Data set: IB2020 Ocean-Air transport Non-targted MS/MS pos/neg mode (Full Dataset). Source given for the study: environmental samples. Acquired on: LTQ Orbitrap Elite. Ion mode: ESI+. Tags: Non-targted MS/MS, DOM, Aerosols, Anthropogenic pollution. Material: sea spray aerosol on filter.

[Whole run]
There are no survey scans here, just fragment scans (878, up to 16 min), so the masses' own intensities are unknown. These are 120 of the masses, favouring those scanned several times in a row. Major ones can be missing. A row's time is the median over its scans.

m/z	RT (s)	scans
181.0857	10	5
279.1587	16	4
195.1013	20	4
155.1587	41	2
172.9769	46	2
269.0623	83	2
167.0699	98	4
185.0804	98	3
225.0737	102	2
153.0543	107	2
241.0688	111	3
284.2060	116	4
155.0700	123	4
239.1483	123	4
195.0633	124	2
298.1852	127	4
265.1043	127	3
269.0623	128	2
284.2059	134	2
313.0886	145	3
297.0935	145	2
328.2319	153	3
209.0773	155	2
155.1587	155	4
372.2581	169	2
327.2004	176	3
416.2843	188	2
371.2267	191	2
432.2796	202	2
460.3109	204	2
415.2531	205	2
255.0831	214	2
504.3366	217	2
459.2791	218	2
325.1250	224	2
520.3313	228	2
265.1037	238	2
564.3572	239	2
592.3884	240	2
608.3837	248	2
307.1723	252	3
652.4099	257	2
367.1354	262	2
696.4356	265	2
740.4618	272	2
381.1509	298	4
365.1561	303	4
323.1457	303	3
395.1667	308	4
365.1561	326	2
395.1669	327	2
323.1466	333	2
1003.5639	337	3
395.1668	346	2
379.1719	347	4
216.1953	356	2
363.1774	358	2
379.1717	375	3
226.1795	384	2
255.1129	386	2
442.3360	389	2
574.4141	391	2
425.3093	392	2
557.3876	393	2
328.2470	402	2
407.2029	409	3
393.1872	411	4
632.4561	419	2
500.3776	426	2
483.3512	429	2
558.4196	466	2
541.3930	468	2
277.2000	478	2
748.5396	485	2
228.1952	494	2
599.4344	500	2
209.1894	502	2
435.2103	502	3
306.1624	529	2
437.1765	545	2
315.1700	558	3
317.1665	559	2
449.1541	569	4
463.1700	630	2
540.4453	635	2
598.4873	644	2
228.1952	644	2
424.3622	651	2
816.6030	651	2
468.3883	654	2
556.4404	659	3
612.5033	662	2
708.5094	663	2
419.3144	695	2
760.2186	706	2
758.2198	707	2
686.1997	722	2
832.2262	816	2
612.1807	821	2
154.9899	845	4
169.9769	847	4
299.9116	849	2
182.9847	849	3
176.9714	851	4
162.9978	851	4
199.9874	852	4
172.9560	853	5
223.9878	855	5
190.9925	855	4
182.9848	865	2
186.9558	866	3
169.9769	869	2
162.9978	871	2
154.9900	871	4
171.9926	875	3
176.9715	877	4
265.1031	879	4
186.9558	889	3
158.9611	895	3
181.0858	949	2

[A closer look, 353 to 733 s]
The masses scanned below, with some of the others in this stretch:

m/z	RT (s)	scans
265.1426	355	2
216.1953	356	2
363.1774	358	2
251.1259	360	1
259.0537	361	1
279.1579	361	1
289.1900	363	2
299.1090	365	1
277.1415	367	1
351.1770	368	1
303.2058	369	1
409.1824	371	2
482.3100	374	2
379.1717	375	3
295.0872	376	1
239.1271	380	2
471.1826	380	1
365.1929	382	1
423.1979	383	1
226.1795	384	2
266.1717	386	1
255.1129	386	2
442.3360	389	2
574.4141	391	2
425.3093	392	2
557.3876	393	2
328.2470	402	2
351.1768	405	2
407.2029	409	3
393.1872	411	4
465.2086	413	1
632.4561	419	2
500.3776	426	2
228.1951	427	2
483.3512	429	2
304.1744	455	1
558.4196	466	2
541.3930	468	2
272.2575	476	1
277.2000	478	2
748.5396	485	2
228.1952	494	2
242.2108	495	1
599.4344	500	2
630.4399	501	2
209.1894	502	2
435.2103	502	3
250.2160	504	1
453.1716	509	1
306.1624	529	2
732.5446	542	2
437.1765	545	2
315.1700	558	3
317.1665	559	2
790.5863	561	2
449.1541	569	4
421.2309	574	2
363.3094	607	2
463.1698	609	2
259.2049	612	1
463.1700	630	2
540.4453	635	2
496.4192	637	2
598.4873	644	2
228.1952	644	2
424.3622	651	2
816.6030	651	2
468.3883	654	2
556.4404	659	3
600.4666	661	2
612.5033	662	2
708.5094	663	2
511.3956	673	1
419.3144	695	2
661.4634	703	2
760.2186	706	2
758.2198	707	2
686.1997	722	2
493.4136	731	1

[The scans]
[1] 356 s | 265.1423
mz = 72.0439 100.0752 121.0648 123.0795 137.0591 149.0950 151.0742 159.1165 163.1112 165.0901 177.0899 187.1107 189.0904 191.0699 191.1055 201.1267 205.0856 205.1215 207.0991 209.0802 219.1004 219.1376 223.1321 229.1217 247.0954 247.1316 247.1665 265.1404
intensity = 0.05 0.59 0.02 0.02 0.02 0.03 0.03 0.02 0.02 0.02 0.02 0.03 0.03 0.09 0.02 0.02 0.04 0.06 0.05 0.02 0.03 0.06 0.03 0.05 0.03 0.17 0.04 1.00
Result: Mass differences fit H2O to 247.1316, CH2O2 to 219.1376. Small ions: 149.0950 C10H13O+, 100.0752 C5H10NO+, 72.0439 C3H6NO+.

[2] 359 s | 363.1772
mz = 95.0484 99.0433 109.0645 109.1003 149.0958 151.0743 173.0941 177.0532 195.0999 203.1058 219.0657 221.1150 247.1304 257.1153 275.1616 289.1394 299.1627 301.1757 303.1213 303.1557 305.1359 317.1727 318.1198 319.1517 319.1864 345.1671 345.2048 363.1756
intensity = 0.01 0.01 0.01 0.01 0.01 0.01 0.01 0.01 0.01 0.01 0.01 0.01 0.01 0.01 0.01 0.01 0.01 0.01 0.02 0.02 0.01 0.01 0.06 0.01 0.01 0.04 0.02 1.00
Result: Best ion formula, uncertain: C18H28NaO6+. A better scan would help confirm this.

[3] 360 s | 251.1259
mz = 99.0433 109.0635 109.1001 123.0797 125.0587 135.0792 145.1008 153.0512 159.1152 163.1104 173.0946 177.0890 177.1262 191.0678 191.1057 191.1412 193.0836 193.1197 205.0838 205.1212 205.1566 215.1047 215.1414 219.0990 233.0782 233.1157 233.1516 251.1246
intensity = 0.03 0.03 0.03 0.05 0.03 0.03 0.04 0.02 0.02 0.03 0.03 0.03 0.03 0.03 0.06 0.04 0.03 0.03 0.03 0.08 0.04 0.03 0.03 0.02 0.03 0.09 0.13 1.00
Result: Mass differences fit H2O to 233.1157, CH2O2 to 205.1212, C2H4O2 to 191.1057, C2H2O3 to 177.1262. Small ions: 145.1008 C11H13+, 125.0587 C7H9O2+, 123.0797 C8H11O+, 99.0433 C5H7O2+.

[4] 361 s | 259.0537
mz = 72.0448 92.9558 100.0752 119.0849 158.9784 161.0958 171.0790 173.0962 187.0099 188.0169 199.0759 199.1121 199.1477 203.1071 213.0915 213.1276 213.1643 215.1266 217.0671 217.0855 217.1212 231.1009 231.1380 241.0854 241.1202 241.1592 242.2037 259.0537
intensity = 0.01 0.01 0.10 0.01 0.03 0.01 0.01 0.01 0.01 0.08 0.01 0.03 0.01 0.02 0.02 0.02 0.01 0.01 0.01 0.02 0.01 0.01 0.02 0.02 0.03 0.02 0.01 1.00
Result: Small ions: 100.0752 C5H10NO+.

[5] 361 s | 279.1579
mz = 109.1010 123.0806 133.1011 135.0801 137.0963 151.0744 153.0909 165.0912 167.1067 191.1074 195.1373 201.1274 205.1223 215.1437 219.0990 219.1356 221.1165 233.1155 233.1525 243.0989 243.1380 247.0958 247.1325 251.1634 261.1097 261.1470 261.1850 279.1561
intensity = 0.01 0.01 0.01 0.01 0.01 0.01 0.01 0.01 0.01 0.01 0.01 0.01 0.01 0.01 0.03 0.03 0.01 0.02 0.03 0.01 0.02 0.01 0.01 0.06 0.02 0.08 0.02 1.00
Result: Mass differences fit H2O to 261.1470, CO to 251.1634, CH2O2 to 233.1525, C2H4O2 to 219.1356. Tentative formulas, best first: C16H23O4+ 0.92. If right, neutral C16H22O4, [M+H]+. Under C16H23O4+: assigned product ions: 261.1470 C16H21O3+, 251.1634 C15H23O3+, 247.1325 C15H19O3+, 233.1525 C15H21O2+, 233.1155 C14H17O3+, 221.1165 C13H17O3+, 205.1223 C13H17O2+, 201.1274 C14H17O+, 195.1373 C12H19O2+, 167.1067 C10H15O2+, 153.0909 C9H13O2+, 151.0744 C9H11O2+, 137.0963 C9H13O+, 135.0801 C9H11O+, 133.1011 C10H13+, 123.0806 C8H11O+, 109.1010 C8H13+.

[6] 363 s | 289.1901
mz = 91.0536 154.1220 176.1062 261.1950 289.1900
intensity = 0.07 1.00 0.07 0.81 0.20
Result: C17H25N2O2+; most likely C17H24N2O2 as [M+H]+. No structure assigned.
Fragment ions:
289.1900 precursor
261.1950 C16H25N2O+
176.1062 C11H14NO+
154.1220 C9H16NO+
91.0536 C7H7+

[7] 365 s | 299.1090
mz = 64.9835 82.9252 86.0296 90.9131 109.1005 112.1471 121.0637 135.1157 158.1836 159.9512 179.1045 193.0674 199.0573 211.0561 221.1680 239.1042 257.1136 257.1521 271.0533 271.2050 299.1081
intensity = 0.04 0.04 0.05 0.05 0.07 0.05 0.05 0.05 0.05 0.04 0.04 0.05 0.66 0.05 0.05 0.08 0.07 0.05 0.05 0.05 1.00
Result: Tentatively Triethyl citrate, CCOC(=O)CC(O)(CC(=O)OCC)C(=O)OCC (C12H20O7, [M+Na]+). A better scan would help confirm this.
Structure candidates for C12H20O7 [M+Na]+, most likely first:
54% Triethyl citrate, CCOC(=O)CC(O)(CC(=O)OCC)C(=O)OCC
46% other
Fragment ions:
299.1081 precursor
211.0561 C8H12NaO5+
199.0573 C7H12NaO5+
135.1157 C10H15+
121.0637 C8H9O+
109.1005 C8H13+

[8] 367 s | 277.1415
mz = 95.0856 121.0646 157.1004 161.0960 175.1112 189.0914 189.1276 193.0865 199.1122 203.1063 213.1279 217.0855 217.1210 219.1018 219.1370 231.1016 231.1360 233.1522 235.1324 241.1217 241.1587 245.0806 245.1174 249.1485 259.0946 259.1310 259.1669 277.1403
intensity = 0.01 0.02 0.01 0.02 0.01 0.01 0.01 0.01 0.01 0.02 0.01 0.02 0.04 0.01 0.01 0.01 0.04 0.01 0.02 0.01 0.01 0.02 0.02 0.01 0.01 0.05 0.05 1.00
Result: Mass differences fit H2O to 259.1310, CO2 to 233.1522, CH2O2 to 231.1360, C2H4O2 to 217.1210. Small ions: 157.1004 C12H13+, 121.0646 C8H9O+, 95.0856 C7H11+.

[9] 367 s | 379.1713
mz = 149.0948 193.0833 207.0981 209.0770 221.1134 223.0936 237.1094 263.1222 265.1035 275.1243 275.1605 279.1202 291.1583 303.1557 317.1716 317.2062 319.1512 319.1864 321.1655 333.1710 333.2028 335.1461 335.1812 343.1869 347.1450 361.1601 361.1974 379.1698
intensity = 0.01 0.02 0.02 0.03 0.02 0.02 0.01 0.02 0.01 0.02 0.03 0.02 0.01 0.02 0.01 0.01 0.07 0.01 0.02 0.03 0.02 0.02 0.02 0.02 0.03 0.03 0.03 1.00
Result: Best ion formula, uncertain: C18H28NaO7+.
Fragment ions:
379.1698 precursor
361.1601 C18H26NaO6+
347.1450 C17H24NaO6+
335.1812 C17H28NaO5+
321.1655 C16H26NaO5+
317.1716 C17H26NaO4+
303.1557 C16H24NaO4+
291.1583 C17H23O4+
275.1605 C15H24NaO3+
275.1243 C14H20NaO4+
265.1035 C12H18NaO5+
237.1094 C11H18NaO4+
223.0936 C10H16NaO4+
221.1134 C11H18NaO3+
209.0770 C9H14NaO4+
207.0981 C10H16NaO3+
193.0833 C9H14NaO3+
149.0948 C10H13O+

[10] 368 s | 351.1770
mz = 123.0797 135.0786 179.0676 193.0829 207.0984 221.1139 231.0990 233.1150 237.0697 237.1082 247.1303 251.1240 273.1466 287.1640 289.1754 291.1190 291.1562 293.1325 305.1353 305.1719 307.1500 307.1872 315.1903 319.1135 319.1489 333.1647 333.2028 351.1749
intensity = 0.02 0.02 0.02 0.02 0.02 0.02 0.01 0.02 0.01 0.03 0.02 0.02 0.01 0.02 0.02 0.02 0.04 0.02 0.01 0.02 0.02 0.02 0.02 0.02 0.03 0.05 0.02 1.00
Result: Best ion formula, uncertain: C17H28NaO6+. A better scan would help confirm this.
Fragment ions:
351.1749 precursor
307.1872 C16H28NaO4+
307.1500 C15H24NaO5+
305.1353 C15H22NaO5+
291.1562 C15H24NaO4+
291.1190 C14H20NaO5+
289.1754 C16H26NaO3+
273.1466 C17H21O3+
251.1240 C12H20NaO4+
237.1082 C11H18NaO4+
231.0990 C12H16NaO3+
221.1139 C11H18NaO3+
207.0984 C10H16NaO3+
193.0829 C9H14NaO3+
179.0676 C8H12NaO3+
123.0797 C8H11O+

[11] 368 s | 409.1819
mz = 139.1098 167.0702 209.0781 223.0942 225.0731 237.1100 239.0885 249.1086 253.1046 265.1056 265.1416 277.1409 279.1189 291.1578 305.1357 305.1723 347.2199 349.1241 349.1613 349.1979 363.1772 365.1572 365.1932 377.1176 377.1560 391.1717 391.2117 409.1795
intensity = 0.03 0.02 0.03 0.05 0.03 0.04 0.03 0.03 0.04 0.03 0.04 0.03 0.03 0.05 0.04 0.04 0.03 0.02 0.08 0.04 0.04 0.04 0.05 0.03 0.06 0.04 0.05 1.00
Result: Best ion formula, uncertain: C19H30NaO8+.
Fragment ions:
409.1795 precursor
391.1717 C19H28NaO7+
377.1560 C18H26NaO7+
363.1772 C18H28NaO6+
349.1613 C17H26NaO6+
349.1241 C16H22NaO7+
305.1723 C18H25O4+
291.1578 C17H23O4+
279.1189 C13H20NaO5+
265.1416 C15H21O4+
265.1056 C14H17O5+
249.1086 C12H18NaO4+
239.0885 C10H16NaO5+
225.0731 C9H14NaO5+
209.0781 C9H14NaO4+
167.0702 C9H11O3+

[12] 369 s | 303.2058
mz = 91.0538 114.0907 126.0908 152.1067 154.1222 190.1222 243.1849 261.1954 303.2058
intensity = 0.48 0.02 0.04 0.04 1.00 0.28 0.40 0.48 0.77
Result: C18H27N2O2+; most likely C18H26N2O2 as [M+H]+. No structure assigned.
Structure candidates for C18H26N2O2 [M+H]+, most likely first:
15% CC(=O)N(CCCN1CCCCCC1=O)Cc1ccccc1 (in silico)
85% other
Fragment ions:
303.2058 precursor
261.1954 C16H25N2O+
243.1849 C16H23N2+
190.1222 C12H16NO+
154.1222 C9H16NO+
91.0538 C7H7+

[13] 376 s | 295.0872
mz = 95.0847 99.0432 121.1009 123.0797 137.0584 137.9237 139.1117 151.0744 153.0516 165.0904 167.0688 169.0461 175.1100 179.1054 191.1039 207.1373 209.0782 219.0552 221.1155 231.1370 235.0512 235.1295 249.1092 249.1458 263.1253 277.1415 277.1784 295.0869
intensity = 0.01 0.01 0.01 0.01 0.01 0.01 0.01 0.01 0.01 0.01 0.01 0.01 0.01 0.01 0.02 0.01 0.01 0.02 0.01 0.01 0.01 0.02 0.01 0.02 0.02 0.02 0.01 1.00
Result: Small ions: 99.0432 C5H7O2+, 95.0847 C7H11+.

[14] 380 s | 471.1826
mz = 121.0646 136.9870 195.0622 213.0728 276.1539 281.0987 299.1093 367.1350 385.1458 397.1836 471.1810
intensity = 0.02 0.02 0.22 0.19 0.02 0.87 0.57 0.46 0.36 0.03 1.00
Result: [M+Na]+ of C20H32O11, probably CC(O)CC(=O)OC(C)CC(=O)OC(C)CC(=O)OC(C)CC(=O)OC(C)CC(=O)O.
Structure candidates for C20H32O11 [M+Na]+, most likely first:
78% CC(O)CC(=O)OC(C)CC(=O)OC(C)CC(=O)OC(C)CC(=O)OC(C)CC(=O)O
22% other
Fragment ions:
471.1810 precursor
385.1458 C16H26NaO9+
367.1350 C16H24NaO8+
299.1093 C12H20NaO7+
281.0987 C12H18NaO6+
213.0728 C8H14NaO5+
195.0622 C8H12NaO4+

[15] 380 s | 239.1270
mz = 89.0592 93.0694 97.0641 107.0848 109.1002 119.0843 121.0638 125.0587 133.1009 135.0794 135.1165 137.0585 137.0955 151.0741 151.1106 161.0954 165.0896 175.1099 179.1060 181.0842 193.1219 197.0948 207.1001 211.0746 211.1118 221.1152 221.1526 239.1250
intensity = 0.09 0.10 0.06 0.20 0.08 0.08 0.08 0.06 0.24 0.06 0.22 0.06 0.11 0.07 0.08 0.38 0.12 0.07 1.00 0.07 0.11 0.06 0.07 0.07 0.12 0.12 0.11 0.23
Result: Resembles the [M+H]+ spectrum of Loliolide (CC1(C)CC(O)CC2(C)OC(=O)C=C12, m/z 197.1172); the precursor differs by +C2H2O. So [M+H]+ of C13H18O4. The link is tentative.
Fragment ions:
239.1250 precursor
221.1152 C13H17O3+
193.1219 C12H17O2+
179.1060 C11H15O2+
165.0896 C10H13O2+
161.0954 C11H13O+
151.1106 C10H15O+
151.0741 C9H11O2+
137.0955 C9H13O+
137.0585 C8H9O2+
135.1165 C10H15+
135.0794 C9H11O+
133.1009 C10H13+
125.0587 C7H9O2+
121.0638 C8H9O+
119.0843 C9H11+
109.1002 C8H13+
107.0848 C8H11+
93.0694 C7H9+

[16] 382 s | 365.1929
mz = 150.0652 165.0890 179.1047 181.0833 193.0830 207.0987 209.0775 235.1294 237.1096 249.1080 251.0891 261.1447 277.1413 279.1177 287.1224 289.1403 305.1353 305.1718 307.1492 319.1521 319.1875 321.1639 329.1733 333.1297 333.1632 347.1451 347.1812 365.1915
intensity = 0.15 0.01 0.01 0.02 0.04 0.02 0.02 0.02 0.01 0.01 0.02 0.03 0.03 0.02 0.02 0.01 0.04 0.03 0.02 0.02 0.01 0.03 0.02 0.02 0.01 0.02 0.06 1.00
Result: C18H30NaO6+; most likely C18H30O6 as [M+Na]+. No structure assigned. A better scan would help confirm this.
Fragment ions:
365.1915 precursor
347.1812 C18H28NaO5+
307.1492 C15H24NaO5+
305.1718 C16H26NaO4+
305.1353 C15H22NaO5+
289.1403 C15H22NaO4+
277.1413 C16H21O4+
261.1447 C14H22NaO3+
249.1080 C12H18NaO4+
237.1096 C11H18NaO4+
235.1294 C12H20NaO3+
209.0775 C9H14NaO4+
207.0987 C10H16NaO3+
193.0830 C9H14NaO3+
181.0833 C8H14NaO3+

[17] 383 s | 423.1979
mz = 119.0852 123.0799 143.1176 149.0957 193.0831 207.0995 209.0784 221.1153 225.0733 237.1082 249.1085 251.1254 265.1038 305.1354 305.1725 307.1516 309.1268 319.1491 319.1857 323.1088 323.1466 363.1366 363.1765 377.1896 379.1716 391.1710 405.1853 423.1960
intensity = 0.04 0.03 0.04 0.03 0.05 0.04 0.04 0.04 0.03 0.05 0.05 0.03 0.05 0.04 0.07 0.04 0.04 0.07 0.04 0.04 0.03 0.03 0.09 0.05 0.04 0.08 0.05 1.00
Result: Best ion formula, uncertain: C20H32NaO8+.
Fragment ions:
423.1960 precursor
405.1853 C20H30NaO7+
391.1710 C19H28NaO7+
379.1716 C18H28NaO7+
363.1765 C18H28NaO6+
323.1466 C17H23O6+
323.1088 C14H20NaO7+
319.1857 C17H28NaO4+
319.1491 C16H24NaO5+
305.1725 C18H25O4+
305.1354 C15H22NaO5+
265.1038 C12H18NaO5+
249.1085 C12H18NaO4+
237.1082 C11H18NaO4+
225.0733 C9H14NaO5+
221.1153 C13H17O3+
209.0784 C9H14NaO4+
193.0831 C9H14NaO3+
149.0957 C10H13O+
123.0799 C8H11O+
119.0852 C9H11+

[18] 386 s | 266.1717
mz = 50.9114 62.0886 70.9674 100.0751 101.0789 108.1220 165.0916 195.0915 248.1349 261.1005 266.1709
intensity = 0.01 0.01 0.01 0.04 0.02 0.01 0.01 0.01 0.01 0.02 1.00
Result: Best ion formula, uncertain: C13H25NNaO3+. Another ion of the same compound would help confirm this.

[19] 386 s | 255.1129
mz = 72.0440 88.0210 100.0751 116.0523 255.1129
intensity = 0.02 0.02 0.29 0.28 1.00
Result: Tentatively diethylcarbamothioyl N,N-diethylcarbamate, CCN(CC)C(=O)OC(=S)N(CC)CC (C10H20N2O2S, [M+Na]+).
Fragment ions:
255.1129 precursor
116.0523 C5H10NS+
100.0751 C5H10NO+
88.0210 C3H6NS+
72.0440 C3H6NO+

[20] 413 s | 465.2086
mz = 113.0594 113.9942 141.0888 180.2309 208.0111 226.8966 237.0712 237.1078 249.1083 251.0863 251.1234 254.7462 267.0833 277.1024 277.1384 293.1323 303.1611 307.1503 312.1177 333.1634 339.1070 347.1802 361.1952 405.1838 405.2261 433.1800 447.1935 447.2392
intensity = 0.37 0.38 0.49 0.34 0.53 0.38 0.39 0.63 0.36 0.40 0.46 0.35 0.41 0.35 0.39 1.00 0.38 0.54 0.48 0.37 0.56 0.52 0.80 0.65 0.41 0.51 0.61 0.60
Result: Best ion formula, uncertain: C22H34NaO9+. A better scan would help confirm this.

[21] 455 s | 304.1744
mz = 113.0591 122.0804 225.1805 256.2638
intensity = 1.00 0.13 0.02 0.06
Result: C14H26NO6+; most likely C14H22O6 as [M+NH4]+. No structure assigned.
Structure candidates for C14H22O6 [M+NH4]+, most likely first:
42% C=C(C)C(=O)OCCOCCOCCOC(=O)C(=C)C
58% other
Fragment ions:
113.0591 C6H9O2+

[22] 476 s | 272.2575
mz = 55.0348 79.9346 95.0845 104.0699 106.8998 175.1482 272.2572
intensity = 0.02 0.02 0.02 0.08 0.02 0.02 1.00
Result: C16H34NO2+; most likely C16H33NO2 as [M+H]+. No structure assigned. Likely class: Carboxylic acids and derivatives.
Structure candidates, most likely first:
44% 2-(Dodecyldimethylammonio)acetate, CCCCCCCCCCCC[N+](C)(C)CC(=O)[O-] as [M+H]+
5% Dodecyl methacrylate, C=C(C)C(=O)OCCCCCCCCCCCC as [M+NH4]+
51% other
Fragment ions:
272.2572 precursor
104.0699 C4H10NO2+
95.0845 C7H11+

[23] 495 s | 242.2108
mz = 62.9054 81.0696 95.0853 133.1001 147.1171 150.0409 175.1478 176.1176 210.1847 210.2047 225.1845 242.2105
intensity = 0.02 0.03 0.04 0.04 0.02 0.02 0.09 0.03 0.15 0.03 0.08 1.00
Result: C14H28NO2+; most likely C14H27NO2 as [M+H]+. No structure assigned.
Structure candidates for C14H27NO2 [M+H]+, most likely first:
38% methyl (Z)-13-aminotridec-8-enoate, COC(=O)CCCCCCC=CCCCCN
62% other
Fragment ions:
242.2105 precursor
225.1845 C14H25O2+
210.1847 C13H24NO+
175.1478 C13H19+
147.1171 C11H15+
133.1001 C10H13+
95.0853 C7H11+
81.0696 C6H9+

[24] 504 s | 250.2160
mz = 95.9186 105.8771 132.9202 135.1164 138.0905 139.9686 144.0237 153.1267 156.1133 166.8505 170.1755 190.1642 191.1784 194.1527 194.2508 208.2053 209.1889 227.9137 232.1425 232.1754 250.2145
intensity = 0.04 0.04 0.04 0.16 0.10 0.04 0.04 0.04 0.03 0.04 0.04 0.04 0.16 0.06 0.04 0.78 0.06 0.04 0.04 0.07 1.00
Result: Best ion formula, uncertain: C16H28NO+.
Fragment ions:
250.2145 precursor
209.1889 C14H25O+
208.2053 C14H26N+
194.1527 C12H20NO+
191.1784 C14H23+
153.1267 C10H17O+
138.0905 C8H12NO+
135.1164 C10H15+

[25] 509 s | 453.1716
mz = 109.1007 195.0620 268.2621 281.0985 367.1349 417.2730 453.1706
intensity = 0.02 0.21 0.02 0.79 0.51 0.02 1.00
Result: C20H30NaO10+; most likely C20H30O10 as [M+Na]+. No structure assigned.
Structure candidates for C20H30O10 [M+Na]+, most likely first:
51% CC1CC(=O)OC(C)CC(=O)OC(C)CC(=O)OC(C)CC(=O)OC(C)CC(=O)O1
4% CCC1OC(=O)C(CC)OC(=O)C(CC)OC(=O)C(CC)OC(=O)C(CC)OC1=O
45% other
Fragment ions:
453.1706 precursor
367.1349 C16H24NaO8+
281.0985 C12H18NaO6+
195.0620 C8H12NaO4+

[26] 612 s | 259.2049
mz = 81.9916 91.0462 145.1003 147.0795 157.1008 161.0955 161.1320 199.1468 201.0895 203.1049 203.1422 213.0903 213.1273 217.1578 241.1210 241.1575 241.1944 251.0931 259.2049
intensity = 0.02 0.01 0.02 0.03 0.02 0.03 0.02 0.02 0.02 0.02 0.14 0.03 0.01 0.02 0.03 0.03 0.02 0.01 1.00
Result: The ion is C18H27O+.
Fragment ions:
259.2049 precursor
241.1944 C18H25+
217.1578 C15H21O+
203.1422 C14H19O+
199.1468 C15H19+
161.1320 C12H17+
161.0955 C11H13O+
157.1008 C12H13+
147.0795 C10H11O+
145.1003 C11H13+

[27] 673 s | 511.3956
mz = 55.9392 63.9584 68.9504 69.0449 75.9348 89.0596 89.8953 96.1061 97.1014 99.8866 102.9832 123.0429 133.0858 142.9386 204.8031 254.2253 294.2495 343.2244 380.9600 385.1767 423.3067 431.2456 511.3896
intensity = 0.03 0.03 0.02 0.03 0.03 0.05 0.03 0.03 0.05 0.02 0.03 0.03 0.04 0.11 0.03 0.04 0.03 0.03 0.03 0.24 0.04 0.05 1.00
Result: Small ions: 133.0858 C6H13O3+, 89.0596 C4H9O2+.

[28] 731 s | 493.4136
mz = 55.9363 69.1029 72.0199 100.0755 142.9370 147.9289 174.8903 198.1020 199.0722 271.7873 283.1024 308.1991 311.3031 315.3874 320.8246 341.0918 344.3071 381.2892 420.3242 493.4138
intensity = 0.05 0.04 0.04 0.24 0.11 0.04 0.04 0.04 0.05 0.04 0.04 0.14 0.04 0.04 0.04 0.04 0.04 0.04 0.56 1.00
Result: Tentative formulas, best first: C33H53N2O+ 0.52. If right, neutral C33H52N2O, [M+H]+. Under C33H53N2O+: fragments: 420.3242 C29H42NO+, 381.2892 C25H37N2O+, 308.1991 C21H26NO+, 100.0755 C5H10NO+.

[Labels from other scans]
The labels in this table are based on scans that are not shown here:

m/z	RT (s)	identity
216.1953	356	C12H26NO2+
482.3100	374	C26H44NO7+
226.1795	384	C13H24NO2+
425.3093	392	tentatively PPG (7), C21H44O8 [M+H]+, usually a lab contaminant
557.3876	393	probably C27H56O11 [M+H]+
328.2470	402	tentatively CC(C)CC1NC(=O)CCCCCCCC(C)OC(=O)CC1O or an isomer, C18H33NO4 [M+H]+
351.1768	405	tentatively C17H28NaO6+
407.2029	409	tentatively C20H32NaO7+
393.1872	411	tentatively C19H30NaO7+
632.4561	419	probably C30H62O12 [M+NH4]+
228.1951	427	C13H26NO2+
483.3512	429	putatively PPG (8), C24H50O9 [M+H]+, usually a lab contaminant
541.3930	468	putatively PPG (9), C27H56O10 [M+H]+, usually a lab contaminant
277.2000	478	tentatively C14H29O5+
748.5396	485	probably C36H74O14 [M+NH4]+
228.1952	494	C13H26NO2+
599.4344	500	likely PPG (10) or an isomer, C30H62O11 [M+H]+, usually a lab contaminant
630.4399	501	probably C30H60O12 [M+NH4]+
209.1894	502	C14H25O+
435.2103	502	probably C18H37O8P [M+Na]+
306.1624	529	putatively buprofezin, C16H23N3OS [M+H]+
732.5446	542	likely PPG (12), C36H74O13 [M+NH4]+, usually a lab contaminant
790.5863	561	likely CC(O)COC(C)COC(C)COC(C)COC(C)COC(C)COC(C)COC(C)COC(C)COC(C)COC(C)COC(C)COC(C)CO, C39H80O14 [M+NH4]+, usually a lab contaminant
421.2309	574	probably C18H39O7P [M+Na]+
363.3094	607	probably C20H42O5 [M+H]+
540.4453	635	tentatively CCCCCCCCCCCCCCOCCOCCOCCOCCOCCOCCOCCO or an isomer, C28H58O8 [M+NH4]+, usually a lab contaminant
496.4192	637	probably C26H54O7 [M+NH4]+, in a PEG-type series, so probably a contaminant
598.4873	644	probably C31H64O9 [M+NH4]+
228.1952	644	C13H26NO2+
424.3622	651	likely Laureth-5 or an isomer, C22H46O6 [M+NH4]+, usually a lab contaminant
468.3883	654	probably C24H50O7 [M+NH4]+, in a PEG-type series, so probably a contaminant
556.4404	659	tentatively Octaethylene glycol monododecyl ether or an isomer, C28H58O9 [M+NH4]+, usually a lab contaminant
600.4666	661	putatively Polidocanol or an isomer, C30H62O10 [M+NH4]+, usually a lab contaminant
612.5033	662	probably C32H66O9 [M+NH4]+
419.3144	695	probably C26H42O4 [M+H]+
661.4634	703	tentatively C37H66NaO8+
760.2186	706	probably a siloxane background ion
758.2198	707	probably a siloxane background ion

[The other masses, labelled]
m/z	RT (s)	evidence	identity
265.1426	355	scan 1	not assigned
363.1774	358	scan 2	tentatively C18H28NaO6+
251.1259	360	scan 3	not assigned
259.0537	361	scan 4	not assigned
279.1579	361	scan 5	not assigned
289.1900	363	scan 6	probably C17H24N2O2 [M+H]+
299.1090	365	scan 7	tentatively Triethyl citrate, C12H20O7 [M+Na]+, usually a lab contaminant
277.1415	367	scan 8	not assigned
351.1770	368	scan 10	tentatively C17H28NaO6+
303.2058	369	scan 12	probably C18H26N2O2 [M+H]+
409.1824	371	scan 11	tentatively C19H30NaO8+
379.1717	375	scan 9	tentatively C18H28NaO7+
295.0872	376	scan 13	not assigned
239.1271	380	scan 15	probably C13H18O4 [M+H]+
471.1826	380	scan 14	likely CC(O)CC(=O)OC(C)CC(=O)OC(C)CC(=O)OC(C)CC(=O)OC(C)CC(=O)O, C20H32O11 [M+Na]+
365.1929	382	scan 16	probably C18H30O6 [M+Na]+
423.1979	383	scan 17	tentatively C20H32NaO8+
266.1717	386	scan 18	tentatively C13H25NNaO3+
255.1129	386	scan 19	tentatively diethylcarbamothioyl N,N-diethylcarbamate, C10H20N2O2S [M+Na]+
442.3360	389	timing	probably [M+NH4]+ of the molecule that gives 425.3093 (tentatively PPG (7)), usually a lab contaminant
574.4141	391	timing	probably [M+NH4]+ of the molecule that gives 557.3876 (C27H56O11)
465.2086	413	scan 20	tentatively C22H34NaO9+
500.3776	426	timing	probably [M+NH4]+ of the molecule that gives 483.3512 (putatively PPG (8)), usually a lab contaminant
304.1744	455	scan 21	probably C14H22O6 [M+NH4]+
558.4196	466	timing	probably [M+NH4]+ of the molecule that gives 541.3930 (putatively PPG (9)), usually a lab contaminant
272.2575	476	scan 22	probably C16H33NO2 [M+H]+
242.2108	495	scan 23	probably C14H27NO2 [M+H]+
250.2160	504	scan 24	tentatively C16H28NO+
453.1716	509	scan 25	probably C20H30O10 [M+Na]+
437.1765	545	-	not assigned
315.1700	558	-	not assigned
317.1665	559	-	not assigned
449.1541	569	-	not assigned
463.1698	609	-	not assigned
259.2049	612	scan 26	C18H27O+
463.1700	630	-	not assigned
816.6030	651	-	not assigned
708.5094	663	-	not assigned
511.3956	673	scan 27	not assigned
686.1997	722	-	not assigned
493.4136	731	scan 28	not assigned

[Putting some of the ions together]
- At 392 s, 2 masses probably come from one molecule, tentatively PPG (7) (C21H44O8), usually a lab contaminant: 425.3093 [M+H]+ and 442.3360 [M+NH4]+.
- At 393 s, 2 masses probably come from one molecule, C27H56O11: 557.3876 [M+H]+ and 574.4141 [M+NH4]+.
- At 429 s, 2 masses probably come from one molecule, putatively PPG (8) (C24H50O9), usually a lab contaminant: 483.3512 [M+H]+ and 500.3776 [M+NH4]+.
- At 468 s, 2 masses probably come from one molecule, putatively PPG (9) (C27H56O10), usually a lab contaminant: 541.3930 [M+H]+ and 558.4196 [M+NH4]+.